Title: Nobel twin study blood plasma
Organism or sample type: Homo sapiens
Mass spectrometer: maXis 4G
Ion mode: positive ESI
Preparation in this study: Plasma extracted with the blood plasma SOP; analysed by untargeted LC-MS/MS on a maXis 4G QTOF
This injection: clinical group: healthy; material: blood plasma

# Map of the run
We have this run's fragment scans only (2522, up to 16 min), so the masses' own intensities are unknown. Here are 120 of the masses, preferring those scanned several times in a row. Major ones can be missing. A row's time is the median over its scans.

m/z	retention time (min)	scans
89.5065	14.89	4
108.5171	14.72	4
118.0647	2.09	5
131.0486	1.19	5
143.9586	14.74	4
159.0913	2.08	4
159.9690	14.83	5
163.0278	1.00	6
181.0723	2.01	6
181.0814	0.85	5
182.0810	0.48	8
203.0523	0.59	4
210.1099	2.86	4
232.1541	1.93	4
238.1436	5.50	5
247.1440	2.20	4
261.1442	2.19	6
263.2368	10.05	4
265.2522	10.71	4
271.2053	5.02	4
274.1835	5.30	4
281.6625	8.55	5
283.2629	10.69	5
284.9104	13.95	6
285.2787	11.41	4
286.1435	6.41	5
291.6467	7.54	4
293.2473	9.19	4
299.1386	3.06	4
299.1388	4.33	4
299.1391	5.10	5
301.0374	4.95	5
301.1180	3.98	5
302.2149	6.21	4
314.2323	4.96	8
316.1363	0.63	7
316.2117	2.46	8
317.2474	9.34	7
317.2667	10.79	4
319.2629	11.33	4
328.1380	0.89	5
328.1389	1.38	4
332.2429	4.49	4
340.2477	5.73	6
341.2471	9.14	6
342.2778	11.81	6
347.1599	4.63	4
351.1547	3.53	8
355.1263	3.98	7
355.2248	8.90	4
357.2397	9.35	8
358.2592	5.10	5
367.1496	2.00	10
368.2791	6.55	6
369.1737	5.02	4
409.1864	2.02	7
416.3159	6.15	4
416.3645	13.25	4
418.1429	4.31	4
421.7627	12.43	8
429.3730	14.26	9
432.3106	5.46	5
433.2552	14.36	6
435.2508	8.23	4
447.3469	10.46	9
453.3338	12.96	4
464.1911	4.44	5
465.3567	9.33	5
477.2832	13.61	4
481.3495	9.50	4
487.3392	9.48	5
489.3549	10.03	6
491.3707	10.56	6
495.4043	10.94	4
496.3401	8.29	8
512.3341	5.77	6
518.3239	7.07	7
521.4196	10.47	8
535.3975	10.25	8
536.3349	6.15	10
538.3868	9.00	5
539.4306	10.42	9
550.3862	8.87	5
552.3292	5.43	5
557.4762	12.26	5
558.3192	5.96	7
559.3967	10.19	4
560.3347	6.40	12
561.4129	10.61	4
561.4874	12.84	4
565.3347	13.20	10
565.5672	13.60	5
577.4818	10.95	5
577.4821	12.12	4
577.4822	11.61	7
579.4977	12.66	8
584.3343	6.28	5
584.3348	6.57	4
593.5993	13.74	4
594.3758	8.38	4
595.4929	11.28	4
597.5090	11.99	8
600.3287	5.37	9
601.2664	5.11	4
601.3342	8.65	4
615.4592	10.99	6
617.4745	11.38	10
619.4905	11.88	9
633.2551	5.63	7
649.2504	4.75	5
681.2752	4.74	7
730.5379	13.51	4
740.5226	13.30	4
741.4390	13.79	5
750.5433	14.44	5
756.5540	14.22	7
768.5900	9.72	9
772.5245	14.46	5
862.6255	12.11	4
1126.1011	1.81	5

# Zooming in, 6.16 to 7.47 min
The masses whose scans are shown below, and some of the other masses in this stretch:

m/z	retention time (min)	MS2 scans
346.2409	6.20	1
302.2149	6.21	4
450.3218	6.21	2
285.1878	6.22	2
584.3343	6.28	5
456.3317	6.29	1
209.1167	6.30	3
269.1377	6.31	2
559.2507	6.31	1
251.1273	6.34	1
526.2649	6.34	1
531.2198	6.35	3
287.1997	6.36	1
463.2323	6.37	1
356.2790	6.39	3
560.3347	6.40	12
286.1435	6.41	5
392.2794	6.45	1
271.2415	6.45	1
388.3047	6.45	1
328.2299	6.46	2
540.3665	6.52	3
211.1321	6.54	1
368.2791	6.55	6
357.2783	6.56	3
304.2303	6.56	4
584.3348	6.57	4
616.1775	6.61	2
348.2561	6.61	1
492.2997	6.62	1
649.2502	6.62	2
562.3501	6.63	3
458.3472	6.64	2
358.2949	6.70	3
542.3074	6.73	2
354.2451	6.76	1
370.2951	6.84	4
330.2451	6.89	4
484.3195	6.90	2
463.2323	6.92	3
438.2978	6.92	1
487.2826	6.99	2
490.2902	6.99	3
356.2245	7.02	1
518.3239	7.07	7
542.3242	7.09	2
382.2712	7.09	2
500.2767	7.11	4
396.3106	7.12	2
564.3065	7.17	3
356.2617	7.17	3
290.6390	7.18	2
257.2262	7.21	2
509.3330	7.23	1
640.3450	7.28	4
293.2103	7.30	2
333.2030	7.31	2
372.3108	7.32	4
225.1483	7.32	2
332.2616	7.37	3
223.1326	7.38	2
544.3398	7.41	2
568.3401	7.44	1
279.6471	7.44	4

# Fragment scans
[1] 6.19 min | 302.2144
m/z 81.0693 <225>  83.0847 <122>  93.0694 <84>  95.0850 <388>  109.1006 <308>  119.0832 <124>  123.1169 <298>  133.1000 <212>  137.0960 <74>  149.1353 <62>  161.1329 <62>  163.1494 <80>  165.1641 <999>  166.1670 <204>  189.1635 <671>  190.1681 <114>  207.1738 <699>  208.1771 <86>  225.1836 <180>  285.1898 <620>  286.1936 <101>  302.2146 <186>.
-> Ion formula C16H32NO2S+; adduct and structure open. Estimated probability 0.97.
Peaks:
  302.2146: C16H32NO2S+ (precursor)
  225.1836: C14H25O2+ (loss of C2H7NS)
  207.1738: C14H23O+
  189.1635: C14H21+
  165.1641: C12H21+ (loss of C4H11NO2S)
  161.1329: C12H17+
  137.0960: C9H13O+
  133.1000: C10H13+
  123.1169: C9H15+ (loss of C7H17NO2S)
  109.1006: C8H13+ (loss of C8H19NO2S)
  95.0850: C7H11+
  93.0694: C7H9+
  83.0847: C6H11+
  81.0693: C6H9+

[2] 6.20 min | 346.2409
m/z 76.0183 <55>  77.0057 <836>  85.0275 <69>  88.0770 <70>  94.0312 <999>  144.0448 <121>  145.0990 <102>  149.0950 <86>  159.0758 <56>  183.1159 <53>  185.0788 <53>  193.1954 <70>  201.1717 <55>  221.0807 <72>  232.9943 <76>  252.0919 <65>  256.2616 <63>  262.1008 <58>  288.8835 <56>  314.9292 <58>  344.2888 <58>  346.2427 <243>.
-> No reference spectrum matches. No formula scored well.

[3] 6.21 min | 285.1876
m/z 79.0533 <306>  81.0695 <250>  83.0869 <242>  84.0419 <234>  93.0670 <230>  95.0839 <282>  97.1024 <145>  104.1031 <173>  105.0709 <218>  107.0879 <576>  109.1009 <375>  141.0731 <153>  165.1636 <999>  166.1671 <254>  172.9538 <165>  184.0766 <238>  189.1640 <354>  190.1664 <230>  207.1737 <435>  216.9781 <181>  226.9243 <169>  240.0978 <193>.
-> Best ion formula, uncertain: C16H29O2S+. This scan alone may not settle the call. Much of the strong signal is not assigned to this ion.

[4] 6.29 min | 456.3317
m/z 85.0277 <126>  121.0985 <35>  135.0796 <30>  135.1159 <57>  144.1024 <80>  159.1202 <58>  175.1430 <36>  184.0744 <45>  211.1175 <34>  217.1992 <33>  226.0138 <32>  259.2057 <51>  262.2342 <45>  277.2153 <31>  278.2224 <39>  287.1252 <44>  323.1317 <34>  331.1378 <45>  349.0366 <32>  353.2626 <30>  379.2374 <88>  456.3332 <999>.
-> Lipid: CAR 18:2;O2 (C25H45NO6, [M+H]+). Only the carbons, unsaturation and extra oxygens of the chain are known.
Peaks:
  456.3332: C25H46NO6+ (precursor)
  278.2224: C18H30O2+•
  277.2153: C18H29O2+ (loss of C7H17NO4)
  211.1175: C8H19O6+
  144.1024: C7H14NO2+
  135.1159: C10H15+
  135.0796: C9H11O+
  85.0277: C4H5O2+

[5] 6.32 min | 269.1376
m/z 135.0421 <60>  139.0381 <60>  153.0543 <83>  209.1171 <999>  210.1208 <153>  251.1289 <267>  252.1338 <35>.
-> Tentatively CCCCCc1oc(CCC(=O)O)c(C(=O)O)c1C (C14H20O5, [M+H]+). Estimated probability 0.64.
Possible structures for C14H20O5 [M+H]+ (probability):
  CCCCCc1oc(CCC(=O)O)c(C(=O)O)c1C, p=0.64
  none of these, p=0.36
Peaks:
  209.1171: C12H17O3+ (loss of C2H4O2)
  153.0543: C8H9O3+ (loss of C6H12O2)
  139.0381: C7H7O3+ (loss of C7H14O2)

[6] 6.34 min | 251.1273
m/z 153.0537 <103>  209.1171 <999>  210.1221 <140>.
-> Appears at about the same time as scan 5, and the two masses fit one molecule, C14H20O5, as [M+H]+ there and [M+H-H2O]+ here. That would make the ion C14H19O4+.
Possible structures (probability):
  CCCCCc1oc(CCC(=O)O)c(C(=O)O)c1C as [M+H-H2O]+, p=0.12
  (7-methoxy-2,2-dimethyl-3,4-dihydrochromen-6-yl) acetate, COc1cc2c(cc1OC(C)=O)CCC(C)(C)O2 as [M+H]+, p=0.10
  none of these, p=0.78
Peaks:
  209.1171: C12H17O3+ (loss of C2H2O)
  153.0537: C8H9O3+ (loss of C6H10O)

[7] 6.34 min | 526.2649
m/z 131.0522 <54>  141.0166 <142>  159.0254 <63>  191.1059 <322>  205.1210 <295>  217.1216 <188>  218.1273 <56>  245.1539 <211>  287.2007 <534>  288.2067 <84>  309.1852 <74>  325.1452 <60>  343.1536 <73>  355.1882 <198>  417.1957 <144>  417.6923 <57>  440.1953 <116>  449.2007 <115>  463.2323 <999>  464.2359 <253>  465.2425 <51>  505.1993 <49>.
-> Likely formula C26H36O10 ([M+NH4]+, ion C26H40NO10+). Estimated probability 0.95.
Peaks:
  463.2323: C25H35O8+ (loss of CH5NO2)
  287.2007: C19H27O2+
  245.1539: C16H21O2+
  217.1216: C14H17O2+
  205.1210: C13H17O2+
  191.1059: C12H15O2+

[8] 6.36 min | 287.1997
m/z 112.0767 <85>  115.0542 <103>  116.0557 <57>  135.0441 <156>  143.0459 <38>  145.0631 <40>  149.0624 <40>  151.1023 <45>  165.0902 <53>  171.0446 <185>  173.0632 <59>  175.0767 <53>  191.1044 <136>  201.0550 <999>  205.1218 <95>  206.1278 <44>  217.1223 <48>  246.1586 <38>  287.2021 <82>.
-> Best ion formula, uncertain: C19H27O2+. This scan alone may not settle the call.

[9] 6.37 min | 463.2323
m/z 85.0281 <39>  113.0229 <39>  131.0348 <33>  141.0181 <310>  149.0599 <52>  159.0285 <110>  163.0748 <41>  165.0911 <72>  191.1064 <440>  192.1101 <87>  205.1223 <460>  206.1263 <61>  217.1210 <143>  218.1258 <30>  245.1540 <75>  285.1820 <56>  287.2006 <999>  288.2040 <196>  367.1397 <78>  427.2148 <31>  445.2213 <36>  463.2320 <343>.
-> Ion formula C25H35O8+; adduct and structure open. Estimated probability 0.98.
Peaks:
  463.2320: C25H35O8+ (precursor)
  287.2006: C19H27O2+ (loss of C6H8O6)
  217.1210: C14H17O2+
  205.1223: C13H17O2+
  191.1064: C12H15O2+
  165.0911: C10H13O2+
  163.0748: C10H11O2+
  159.0285: C6H7O5+
  149.0599: C9H9O2+
  141.0181: C6H5O4+

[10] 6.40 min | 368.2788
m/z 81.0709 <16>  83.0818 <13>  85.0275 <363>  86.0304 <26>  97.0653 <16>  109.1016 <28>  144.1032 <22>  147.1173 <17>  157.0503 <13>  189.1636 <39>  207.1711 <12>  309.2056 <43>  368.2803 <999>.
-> Ion formula C21H38NO4+; adduct and structure open. Estimated probability 1.00. Class: Fatty Acyls.
Peaks:
  368.2803: C21H38NO4+ (precursor)
  309.2056: C18H29O4+ (loss of C3H9N)
  189.1636: C14H21+ (loss of C7H17NO4)
  147.1173: C11H15+
  109.1016: C8H13+
  97.0653: C6H9O+
  85.0275: C4H5O2+

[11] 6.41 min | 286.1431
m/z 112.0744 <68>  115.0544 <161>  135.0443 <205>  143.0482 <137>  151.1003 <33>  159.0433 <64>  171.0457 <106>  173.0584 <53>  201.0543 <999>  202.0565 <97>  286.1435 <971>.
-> [M+H]+, C17H19NO3, C1Oc2ccc(C=CC=CC(=O)N3CCCCC3)cc2O1, Piperine [level 2].
Peaks:
  286.1435: C17H20NO3+ (precursor)
  201.0543: C12H9O3+ (loss of C5H11N)
  173.0584: C11H9O2+ (loss of C6H11NO)
  159.0433: C10H7O2+ (loss of C7H13NO)
  143.0482: C10H7O+ (loss of C7H13NO2)
  135.0443: C8H7O2+ (loss of C9H13NO)
  115.0544: C9H7+ (loss of C8H13NO3)
  112.0744: C6H10NO+ (loss of C11H10O2)

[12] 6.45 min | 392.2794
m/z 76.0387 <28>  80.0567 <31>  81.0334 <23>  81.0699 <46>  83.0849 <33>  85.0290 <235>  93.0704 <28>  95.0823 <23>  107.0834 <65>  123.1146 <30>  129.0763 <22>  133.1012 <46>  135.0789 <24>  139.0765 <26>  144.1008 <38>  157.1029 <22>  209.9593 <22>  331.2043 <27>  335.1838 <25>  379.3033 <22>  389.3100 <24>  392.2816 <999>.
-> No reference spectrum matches. No formula scored well. By mass alone: 133.1012 C10H13+, 83.0849 C6H11+, 81.0699 C6H9+, 81.0334 C5H5O+, 76.0387 C2H6NO2+.

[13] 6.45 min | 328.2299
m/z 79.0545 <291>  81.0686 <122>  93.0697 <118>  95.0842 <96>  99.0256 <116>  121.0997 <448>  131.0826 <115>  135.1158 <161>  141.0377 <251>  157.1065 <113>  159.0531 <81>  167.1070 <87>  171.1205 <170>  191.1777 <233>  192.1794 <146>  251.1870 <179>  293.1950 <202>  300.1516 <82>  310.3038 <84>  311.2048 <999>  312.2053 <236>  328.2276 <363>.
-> Best ion formula, uncertain: C18H34NO2S+. This scan alone may not settle the call.

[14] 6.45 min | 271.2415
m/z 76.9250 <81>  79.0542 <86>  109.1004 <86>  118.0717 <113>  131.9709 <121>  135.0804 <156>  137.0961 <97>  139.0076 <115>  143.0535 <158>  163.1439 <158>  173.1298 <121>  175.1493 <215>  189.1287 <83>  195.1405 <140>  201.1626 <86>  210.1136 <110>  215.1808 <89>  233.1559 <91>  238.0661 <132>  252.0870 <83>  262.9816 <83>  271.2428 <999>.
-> Best ion formula, uncertain: C20H31+. This scan alone may not settle the call. Much of the strong signal is not assigned to this ion.

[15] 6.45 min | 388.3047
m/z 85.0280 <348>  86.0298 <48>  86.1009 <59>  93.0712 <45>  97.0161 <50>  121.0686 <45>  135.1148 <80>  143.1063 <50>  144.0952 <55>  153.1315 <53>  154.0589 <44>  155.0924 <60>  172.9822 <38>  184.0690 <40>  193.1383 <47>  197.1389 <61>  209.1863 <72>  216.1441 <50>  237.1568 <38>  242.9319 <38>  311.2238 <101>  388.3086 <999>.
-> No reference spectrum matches. No formula scored well. By mass alone: 155.0924 C6H11N4O+, 143.1063 C8H15O2+, 85.0280 C4H5O2+.

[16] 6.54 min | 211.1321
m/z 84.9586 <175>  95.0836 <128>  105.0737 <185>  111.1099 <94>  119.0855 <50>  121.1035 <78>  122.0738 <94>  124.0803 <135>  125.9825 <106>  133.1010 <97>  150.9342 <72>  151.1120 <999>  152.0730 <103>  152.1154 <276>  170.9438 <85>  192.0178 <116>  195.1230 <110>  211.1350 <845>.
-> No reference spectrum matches. No formula scored well. By mass alone: 133.1010 C10H13+, 119.0855 C9H11+.

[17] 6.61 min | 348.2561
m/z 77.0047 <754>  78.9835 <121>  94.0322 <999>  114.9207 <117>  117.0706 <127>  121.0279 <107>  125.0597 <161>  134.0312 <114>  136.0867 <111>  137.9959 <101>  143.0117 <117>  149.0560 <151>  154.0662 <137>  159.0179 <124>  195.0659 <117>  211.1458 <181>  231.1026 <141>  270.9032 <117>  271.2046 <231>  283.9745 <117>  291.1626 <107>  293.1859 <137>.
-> Best ion formula, uncertain: C18H38NO3S+.

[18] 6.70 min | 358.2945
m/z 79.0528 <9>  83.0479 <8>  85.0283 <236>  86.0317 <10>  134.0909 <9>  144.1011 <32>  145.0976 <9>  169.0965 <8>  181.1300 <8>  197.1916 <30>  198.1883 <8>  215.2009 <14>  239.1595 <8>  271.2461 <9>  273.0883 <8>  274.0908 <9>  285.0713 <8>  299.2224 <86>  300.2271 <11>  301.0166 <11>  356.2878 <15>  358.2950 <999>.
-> [M+H]+ of CAR 13:0, C20H39NO4 (rule-based lipid annotation).
Peaks:
  358.2950: C20H40NO4+ (precursor)
  215.2009: C13H27O2+ (loss of C7H13NO2)
  144.1011: C7H14NO2+
  85.0283: C4H5O2+

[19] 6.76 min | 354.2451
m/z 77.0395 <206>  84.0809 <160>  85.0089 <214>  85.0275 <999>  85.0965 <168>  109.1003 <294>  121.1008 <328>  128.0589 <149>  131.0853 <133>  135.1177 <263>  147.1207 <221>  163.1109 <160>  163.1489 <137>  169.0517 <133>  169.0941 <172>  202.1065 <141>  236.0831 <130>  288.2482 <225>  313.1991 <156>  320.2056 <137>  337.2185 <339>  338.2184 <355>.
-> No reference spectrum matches. No formula scored well. Neutral losses: NH3 to 337.2185. By mass alone: 163.1109 C11H15O+, 131.0853 C10H11+, 121.1008 C9H13+, 84.0809 C5H10N+.

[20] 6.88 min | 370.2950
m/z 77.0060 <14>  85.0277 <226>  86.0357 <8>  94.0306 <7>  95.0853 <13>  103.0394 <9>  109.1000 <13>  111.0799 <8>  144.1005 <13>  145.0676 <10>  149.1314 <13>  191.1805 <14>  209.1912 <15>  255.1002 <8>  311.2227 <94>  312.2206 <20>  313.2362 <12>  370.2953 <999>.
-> acylcarnitine; CAR 14:1; C21H39NO4; [M+H]+.
Peaks:
  370.2953: C21H40NO4+ (precursor)
  313.2362: C18H33O4+ (loss of C3H7N)
  149.1314: C11H17+
  109.1000: C8H13+
  95.0853: C7H11+
  85.0277: C4H5O2+

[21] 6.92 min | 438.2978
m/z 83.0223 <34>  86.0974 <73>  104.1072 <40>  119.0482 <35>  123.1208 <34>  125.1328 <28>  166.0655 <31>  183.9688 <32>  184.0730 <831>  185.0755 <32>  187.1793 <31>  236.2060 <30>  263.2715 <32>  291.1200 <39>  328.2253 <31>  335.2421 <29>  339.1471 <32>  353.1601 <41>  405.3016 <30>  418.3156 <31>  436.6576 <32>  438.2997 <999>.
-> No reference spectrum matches. Candidate ion formulas, none certain: C21H45NO6P+ 0.12.

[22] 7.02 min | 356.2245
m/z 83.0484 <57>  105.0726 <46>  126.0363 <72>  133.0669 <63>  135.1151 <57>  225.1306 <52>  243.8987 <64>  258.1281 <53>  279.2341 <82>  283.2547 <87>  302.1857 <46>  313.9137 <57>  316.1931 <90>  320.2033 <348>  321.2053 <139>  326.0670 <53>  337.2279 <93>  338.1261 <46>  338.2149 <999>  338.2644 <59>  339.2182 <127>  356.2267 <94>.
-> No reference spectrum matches. Candidate ion formulas, none certain: C19H34NO3S+ 0.61. Top candidate: [M+H]+ of C19H33NO3S. Assuming C19H34NO3S+: assigned product ions: 338.2149 C19H32NO2S+, 320.2033 C19H30NOS+, 316.1931 C16H30NO3S+, 225.1306 C13H21OS+, 133.0669 C6H13OS+, 126.0363 C6H8NS+, 105.0726 C5H13S+, 83.0484 C5H7O+. Neutral losses: 2 H2O to 320.2033.

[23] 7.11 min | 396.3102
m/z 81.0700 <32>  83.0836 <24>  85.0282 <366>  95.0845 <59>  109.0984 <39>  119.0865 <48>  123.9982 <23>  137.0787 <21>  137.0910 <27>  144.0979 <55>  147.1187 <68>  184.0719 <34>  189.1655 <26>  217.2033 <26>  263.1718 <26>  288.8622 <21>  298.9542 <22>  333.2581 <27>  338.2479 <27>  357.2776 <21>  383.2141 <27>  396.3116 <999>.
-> Ion formula C23H42NO4+; adduct and structure open. Estimated probability 0.96. Class: Fatty Acyls.
Peaks:
  396.3116: C23H42NO4+ (precursor)
  95.0845: C7H11+
  85.0282: C4H5O2+
  81.0700: C6H9+

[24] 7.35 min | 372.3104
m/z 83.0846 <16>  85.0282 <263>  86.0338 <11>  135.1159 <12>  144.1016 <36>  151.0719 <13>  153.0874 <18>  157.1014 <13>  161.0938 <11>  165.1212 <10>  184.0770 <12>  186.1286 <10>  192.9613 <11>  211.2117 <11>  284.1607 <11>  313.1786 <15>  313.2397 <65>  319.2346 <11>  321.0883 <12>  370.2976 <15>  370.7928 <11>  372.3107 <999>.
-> Ion formula C21H42NO4+; adduct and structure open. Estimated probability 0.99.
Peaks:
  372.3107: C21H42NO4+ (precursor)
  157.1014: C12H13+
  144.1016: C7H14NO2+
  135.1159: C10H15+
  85.0282: C4H5O2+
  83.0846: C6H11+

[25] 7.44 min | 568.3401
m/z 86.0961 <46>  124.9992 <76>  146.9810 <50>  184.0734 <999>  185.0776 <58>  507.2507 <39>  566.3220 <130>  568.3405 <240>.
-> Ion formula C30H51NO7P+; adduct and structure open. Estimated probability 0.99. Class: Glycerophospholipids.
Peaks:
  568.3405: C30H51NO7P+ (precursor)
  184.0734: C5H15NO4P+
  124.9992: C2H6O4P+
  86.0961: C5H12N+

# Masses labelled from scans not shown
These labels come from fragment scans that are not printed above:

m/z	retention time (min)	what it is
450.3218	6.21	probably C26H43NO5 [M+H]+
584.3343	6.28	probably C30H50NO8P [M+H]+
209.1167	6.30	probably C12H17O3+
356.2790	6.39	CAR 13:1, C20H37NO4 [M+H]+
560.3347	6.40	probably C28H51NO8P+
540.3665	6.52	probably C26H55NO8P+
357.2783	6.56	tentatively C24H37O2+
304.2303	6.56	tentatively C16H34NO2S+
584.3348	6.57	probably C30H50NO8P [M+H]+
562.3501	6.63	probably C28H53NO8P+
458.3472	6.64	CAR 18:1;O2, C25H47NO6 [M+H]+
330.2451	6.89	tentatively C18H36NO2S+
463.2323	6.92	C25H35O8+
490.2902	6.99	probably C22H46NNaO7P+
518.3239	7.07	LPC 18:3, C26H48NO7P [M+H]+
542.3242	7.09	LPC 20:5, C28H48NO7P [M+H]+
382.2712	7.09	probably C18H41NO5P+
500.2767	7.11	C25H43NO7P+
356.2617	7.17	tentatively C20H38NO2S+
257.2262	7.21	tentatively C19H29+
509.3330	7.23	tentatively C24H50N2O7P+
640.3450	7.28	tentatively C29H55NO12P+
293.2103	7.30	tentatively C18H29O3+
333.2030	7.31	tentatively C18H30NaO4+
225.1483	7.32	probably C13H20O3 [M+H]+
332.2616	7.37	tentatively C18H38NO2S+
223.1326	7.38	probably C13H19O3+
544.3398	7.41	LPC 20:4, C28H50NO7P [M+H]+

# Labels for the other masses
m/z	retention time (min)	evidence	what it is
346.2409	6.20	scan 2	unlabelled
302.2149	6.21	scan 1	C16H32NO2S+
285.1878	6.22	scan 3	tentatively C16H29O2S+ (the spectrum may be mixed)
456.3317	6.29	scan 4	CAR 18:2;O2, C25H45NO6 [M+H]+
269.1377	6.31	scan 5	tentatively CCCCCc1oc(CCC(=O)O)c(C(=O)O)c1C, C14H20O5 [M+H]+
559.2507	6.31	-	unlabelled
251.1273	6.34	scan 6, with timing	probably [M+H-H2O]+ of the molecule that gives 269.1377 (tentatively CCCCCc1oc(CCC(=O)O)c(C(=O)O)c1C)
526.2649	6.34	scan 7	probably C26H36O10 [M+NH4]+
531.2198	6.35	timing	probably [M+Na]+ of the molecule that gives 526.2649 (C26H36O10)
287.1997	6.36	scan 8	tentatively C19H27O2+
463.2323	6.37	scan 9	C25H35O8+
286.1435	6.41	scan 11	putatively Piperine, C17H19NO3 [M+H]+
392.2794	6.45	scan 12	unlabelled
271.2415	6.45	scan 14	tentatively C20H31+ (the spectrum may be mixed)
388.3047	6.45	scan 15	unlabelled
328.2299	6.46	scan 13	tentatively C18H34NO2S+
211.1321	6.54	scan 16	unlabelled
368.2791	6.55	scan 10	C21H38NO4+
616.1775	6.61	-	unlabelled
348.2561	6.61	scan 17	tentatively C18H38NO3S+
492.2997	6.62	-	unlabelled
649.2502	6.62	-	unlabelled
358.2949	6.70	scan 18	CAR 13:0, C20H39NO4 [M+H]+
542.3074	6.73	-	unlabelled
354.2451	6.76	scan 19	unlabelled
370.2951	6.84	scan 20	CAR 14:1, C21H39NO4 [M+H]+
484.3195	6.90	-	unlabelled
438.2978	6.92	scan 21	unlabelled
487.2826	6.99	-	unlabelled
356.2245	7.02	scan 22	unlabelled
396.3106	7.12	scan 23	C23H42NO4+
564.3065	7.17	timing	probably [M+Na]+ of the molecule that gives 542.3242 (LPC 20:5)
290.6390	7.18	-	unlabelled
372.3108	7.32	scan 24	C21H42NO4+
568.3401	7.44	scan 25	C30H51NO7P+
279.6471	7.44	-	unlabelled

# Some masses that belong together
- At 6.31 min, 2 masses probably come from one molecule, tentatively CCCCCc1oc(CCC(=O)O)c(C(=O)O)c1C (C14H20O5): 269.1377 [M+H]+ and 251.1273 [M+H-H2O]+.
- At 6.34 min, 2 masses probably come from one molecule, C26H36O10: 526.2649 [M+NH4]+ and 531.2198 [M+Na]+.
- At 7.09 min, 2 masses probably come from one molecule, LPC 20:5 (C28H48NO7P): 542.3242 [M+H]+ and 564.3065 [M+Na]+.